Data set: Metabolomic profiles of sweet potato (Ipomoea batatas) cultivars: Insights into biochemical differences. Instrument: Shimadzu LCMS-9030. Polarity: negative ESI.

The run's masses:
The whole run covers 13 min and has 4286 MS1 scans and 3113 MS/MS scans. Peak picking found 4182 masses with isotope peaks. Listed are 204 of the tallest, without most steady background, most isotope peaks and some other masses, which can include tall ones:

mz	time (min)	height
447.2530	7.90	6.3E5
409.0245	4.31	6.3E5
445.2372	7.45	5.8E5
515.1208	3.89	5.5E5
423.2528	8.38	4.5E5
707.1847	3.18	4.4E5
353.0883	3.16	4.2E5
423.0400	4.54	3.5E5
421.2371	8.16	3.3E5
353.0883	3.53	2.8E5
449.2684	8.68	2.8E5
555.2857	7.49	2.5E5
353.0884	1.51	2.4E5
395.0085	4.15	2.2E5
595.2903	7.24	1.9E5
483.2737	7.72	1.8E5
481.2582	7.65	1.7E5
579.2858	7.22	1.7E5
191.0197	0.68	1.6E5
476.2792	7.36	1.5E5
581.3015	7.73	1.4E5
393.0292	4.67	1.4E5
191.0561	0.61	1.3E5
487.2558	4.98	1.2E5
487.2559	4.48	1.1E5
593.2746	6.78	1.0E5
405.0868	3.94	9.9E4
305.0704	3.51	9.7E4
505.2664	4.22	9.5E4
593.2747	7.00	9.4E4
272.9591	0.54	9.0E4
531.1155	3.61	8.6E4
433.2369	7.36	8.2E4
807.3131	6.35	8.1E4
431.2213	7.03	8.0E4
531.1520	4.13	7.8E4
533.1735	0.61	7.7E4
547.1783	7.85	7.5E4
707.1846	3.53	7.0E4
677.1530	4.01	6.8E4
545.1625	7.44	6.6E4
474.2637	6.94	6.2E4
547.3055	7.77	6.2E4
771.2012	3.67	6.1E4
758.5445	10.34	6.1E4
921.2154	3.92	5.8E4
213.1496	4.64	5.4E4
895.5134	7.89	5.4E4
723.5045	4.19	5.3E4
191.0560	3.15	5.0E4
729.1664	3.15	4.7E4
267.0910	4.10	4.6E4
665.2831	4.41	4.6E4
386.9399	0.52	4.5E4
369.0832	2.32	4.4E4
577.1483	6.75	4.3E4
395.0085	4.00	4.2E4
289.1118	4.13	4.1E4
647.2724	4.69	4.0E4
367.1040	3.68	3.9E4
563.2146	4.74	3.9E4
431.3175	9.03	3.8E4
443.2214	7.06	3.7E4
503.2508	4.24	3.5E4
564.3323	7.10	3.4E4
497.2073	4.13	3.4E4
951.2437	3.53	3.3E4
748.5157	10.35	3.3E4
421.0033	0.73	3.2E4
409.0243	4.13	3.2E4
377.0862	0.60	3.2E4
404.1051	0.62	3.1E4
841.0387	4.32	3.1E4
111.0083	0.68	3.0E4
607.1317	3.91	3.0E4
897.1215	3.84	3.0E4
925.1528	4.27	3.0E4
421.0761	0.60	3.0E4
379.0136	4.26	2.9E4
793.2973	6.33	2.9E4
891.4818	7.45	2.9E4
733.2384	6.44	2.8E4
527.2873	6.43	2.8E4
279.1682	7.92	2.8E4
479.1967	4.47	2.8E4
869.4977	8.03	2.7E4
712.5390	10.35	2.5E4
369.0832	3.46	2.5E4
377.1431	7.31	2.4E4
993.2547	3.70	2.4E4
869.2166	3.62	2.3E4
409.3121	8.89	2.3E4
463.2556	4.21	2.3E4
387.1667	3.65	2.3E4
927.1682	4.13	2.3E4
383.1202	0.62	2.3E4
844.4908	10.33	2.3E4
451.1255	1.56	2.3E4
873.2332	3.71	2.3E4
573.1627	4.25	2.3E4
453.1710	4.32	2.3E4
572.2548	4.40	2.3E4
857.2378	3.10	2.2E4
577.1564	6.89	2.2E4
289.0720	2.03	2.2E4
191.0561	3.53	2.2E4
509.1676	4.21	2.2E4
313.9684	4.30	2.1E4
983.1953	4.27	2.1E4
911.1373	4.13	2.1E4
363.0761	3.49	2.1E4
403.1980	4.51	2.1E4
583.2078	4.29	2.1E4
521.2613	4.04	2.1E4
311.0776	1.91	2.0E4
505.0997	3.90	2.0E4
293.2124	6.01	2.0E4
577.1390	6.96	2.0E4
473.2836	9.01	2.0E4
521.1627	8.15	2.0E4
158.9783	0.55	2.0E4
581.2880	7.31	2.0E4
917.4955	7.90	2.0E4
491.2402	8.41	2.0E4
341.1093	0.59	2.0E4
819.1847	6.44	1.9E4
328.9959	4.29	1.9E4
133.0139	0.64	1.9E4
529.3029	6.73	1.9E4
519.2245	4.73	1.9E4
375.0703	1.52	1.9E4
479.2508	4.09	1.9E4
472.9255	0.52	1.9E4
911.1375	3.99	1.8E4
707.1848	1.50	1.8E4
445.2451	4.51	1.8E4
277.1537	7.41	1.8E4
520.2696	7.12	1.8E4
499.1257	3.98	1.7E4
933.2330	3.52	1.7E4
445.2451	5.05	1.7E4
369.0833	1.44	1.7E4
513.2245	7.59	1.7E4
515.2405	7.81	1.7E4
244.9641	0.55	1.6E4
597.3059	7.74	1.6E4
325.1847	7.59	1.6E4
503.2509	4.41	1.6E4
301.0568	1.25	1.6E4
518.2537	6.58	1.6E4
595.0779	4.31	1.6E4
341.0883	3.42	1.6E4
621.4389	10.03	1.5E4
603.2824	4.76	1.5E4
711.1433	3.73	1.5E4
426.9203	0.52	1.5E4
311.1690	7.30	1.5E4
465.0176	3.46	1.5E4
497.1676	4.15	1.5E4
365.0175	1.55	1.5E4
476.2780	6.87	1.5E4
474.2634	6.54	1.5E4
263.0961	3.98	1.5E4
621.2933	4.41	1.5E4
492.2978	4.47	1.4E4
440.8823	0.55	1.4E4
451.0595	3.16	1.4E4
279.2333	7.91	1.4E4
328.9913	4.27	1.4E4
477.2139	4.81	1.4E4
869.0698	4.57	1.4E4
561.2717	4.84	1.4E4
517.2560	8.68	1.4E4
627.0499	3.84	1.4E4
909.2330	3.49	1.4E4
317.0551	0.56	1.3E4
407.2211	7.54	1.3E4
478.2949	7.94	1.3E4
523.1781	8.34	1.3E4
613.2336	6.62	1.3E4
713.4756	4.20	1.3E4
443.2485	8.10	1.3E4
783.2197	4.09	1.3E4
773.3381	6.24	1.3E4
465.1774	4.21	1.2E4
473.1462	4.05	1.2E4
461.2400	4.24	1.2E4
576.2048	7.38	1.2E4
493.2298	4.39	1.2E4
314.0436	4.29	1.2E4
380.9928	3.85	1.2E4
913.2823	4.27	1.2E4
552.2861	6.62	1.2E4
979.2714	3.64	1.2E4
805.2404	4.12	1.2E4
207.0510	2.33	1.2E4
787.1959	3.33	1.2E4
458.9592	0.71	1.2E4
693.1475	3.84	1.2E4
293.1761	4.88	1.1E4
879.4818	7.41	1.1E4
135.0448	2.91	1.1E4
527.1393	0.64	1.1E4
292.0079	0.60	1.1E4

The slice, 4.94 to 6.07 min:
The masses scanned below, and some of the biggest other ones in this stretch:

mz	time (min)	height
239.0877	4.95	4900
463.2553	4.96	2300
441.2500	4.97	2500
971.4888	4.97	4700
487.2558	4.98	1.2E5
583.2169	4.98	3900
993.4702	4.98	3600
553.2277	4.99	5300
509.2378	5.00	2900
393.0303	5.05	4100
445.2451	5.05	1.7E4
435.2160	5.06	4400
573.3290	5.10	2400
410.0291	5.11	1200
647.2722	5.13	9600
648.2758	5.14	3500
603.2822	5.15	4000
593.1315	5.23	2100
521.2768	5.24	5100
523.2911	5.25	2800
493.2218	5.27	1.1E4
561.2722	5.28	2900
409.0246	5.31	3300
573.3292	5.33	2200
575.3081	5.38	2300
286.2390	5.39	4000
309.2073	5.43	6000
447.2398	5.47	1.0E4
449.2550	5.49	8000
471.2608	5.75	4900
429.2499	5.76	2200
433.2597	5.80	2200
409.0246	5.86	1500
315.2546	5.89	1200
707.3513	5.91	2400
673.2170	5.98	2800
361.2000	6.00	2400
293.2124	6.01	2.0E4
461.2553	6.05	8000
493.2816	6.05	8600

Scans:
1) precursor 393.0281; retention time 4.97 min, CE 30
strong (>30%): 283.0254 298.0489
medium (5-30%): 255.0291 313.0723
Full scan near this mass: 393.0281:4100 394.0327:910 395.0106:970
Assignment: Likely formula C17H14O9S ([M-H]-, ion C17H13O9S-). Estimated probability 0.99.
Peak assignments: 298.0489: C16H10O6-• | 313.0723: C17H13O6- (SO3 lost)

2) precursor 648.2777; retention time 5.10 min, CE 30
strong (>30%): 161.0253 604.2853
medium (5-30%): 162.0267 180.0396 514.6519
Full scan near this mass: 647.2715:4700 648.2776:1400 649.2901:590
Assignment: Best ion formula, uncertain: C33H43O13-. What was isolated is the M+1 isotope of that ion.

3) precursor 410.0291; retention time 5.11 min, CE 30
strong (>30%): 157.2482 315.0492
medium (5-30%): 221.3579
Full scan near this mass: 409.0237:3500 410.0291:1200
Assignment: Likely formula C17H14O10S ([M-H]-, ion C17H13O10S-). What was isolated is the M+1 isotope of that ion. Estimated probability 0.70.

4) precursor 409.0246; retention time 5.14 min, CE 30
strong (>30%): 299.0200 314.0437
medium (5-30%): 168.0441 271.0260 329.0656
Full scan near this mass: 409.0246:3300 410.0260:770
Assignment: Likely formula C17H14O10S ([M-H]-, ion C17H13O10S-). Estimated probability 0.99. Class: Flavonoids.
Peak assignments: 314.0437: C16H10O7-• | 329.0656: C17H13O7- (SO3 lost)

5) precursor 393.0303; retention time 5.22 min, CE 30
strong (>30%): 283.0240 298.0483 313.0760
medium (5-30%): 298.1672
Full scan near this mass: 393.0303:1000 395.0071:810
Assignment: Likely formula C17H14O9S ([M-H]-, ion C17H13O9S-). Estimated probability 0.98.
Peak assignments: 298.0483: C16H10O6-•

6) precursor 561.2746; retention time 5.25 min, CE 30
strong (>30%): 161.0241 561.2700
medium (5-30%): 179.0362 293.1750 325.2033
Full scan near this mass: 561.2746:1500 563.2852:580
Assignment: Best ion formula, uncertain: C30H41O10-. This scan alone may not settle the call. Estimated probability 0.76.
Peak assignments: 161.0241: C9H5O3- | 293.1750: C17H25O4- | 325.2033: C18H29O5- | 561.2700: C30H41O10- (precursor)

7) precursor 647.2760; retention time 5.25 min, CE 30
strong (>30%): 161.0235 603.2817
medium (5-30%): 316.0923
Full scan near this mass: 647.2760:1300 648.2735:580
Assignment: Likely formula C33H44O13 ([M-H]-, ion C33H43O13-). This scan alone may not settle the call. Estimated probability 0.91.
Peak assignments: 161.0235: C9H5O3- | 603.2817: C32H43O11- (CO2 lost)

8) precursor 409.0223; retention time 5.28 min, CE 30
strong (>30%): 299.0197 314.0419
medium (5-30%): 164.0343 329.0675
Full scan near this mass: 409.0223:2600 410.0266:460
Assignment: Likely formula C17H14O10S ([M-H]-, ion C17H13O10S-). Estimated probability 0.99.
Peak assignments: 314.0419: C16H10O7-• | 329.0675: C17H13O7- (SO3 lost)

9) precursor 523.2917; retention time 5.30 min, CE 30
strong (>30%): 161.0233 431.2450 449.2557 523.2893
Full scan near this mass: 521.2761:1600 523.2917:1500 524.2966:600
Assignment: Best ion formula, uncertain: C28H43O9-. Another ion of the same compound would help confirm this. Estimated probability 0.76.
Peak assignments: 161.0233: C9H5O3- | 431.2450: C25H35O6- (C3H8O3 lost) | 449.2557: C25H37O7- (C3H6O2 lost) | 523.2893: C28H43O9- (precursor)

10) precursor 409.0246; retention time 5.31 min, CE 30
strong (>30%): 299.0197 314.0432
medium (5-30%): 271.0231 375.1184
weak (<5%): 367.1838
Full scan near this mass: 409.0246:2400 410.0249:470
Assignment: Likely formula C17H14O10S ([M-H]-, ion C17H13O10S-). Estimated probability 0.98. Class: Flavonoids.
Peak assignments: 314.0432: C16H10O7-•

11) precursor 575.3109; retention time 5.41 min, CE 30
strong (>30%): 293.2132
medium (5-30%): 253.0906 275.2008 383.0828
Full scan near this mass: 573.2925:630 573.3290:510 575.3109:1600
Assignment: Tentatively the lipid MGMG 18:3;O (C27H46O10, [M+HCOO]-). Estimated probability 0.71.
Peak assignments: 275.2008: C18H27O2- | 293.2132: C18H29O3-

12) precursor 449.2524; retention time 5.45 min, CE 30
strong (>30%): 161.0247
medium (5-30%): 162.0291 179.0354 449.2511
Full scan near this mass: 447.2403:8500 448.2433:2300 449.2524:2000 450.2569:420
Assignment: Likely formula C25H38O7 ([M-H]-, ion C25H37O7-). This scan alone may not settle the call. Estimated probability 0.90.
Peak assignments: 161.0247: C9H5O3- | 179.0354: C9H7O4- | 449.2511: C25H37O7- (precursor)

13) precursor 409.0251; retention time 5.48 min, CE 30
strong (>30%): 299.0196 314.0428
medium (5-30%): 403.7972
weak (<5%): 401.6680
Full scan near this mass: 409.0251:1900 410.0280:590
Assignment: Best ion formula, uncertain: C17H13O10S-. Estimated probability 0.87.
Peak assignments: 314.0428: C16H10O7-•

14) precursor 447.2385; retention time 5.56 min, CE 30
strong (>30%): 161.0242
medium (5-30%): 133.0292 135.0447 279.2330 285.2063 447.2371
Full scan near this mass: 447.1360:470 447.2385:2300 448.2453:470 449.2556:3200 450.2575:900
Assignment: Composition C25H35O7-; not identified further. This scan alone may not settle the call. Estimated probability 0.95.
Peak assignments: 133.0292: C8H5O2- | 135.0447: C8H7O2- | 161.0242: C9H5O3- | 279.2330: C18H31O2- | 285.2063: C16H29O4- | 447.2371: C25H35O7- (precursor)

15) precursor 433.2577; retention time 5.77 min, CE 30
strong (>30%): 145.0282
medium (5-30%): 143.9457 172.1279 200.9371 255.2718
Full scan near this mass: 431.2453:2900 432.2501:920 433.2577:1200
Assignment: Composition C25H37O6-; not identified further. This scan alone may not settle the call.

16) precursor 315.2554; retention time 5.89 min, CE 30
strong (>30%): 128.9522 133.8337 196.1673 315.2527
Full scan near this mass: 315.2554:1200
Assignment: Best ion formula, uncertain: C18H35O4-.

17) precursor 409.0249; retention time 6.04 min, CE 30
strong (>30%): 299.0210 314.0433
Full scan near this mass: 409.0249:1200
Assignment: Likely formula C17H14O10S ([M-H]-, ion C17H13O10S-). Estimated probability 0.99. Class: Flavonoids.
Peak assignments: 314.0433: C16H10O7-•

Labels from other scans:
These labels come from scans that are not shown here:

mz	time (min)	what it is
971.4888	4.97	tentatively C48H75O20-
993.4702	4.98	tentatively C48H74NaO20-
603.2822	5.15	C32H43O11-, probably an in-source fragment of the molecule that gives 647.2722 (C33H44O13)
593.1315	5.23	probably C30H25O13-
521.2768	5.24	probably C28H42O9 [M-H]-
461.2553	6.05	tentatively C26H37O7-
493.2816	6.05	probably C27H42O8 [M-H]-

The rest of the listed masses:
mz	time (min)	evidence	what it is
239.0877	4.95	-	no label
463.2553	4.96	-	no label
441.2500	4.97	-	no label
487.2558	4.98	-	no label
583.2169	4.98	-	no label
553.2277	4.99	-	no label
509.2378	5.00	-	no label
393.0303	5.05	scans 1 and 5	probably C17H14O9S [M-H]-
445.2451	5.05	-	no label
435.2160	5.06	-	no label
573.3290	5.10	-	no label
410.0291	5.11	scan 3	perhaps an isotope peak of C17H13O10S-
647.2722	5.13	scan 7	probably C33H44O13 [M-H]-
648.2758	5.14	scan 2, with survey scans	probably an isotope peak of 647.2722
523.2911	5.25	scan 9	tentatively C28H43O9-
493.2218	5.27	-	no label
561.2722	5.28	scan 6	tentatively C30H41O10-
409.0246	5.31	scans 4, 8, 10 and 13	probably C17H14O10S [M-H]-
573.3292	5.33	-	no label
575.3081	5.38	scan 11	tentatively MGMG 18:3;O, C27H46O10 [M+HCOO]-
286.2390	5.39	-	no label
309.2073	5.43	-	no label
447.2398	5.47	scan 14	probably C25H35O7-
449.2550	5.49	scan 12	probably C25H38O7 [M-H]-
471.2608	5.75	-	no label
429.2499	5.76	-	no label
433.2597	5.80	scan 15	probably C25H37O6-
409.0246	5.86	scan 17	probably C17H14O10S [M-H]-
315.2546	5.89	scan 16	tentatively C18H35O4-
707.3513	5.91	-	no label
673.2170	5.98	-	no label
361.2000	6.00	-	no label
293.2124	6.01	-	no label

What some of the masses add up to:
- At 5.13 min, 2 masses probably come from one molecule, C33H44O13: 647.2722 [M-H]- and 603.2822 fragment.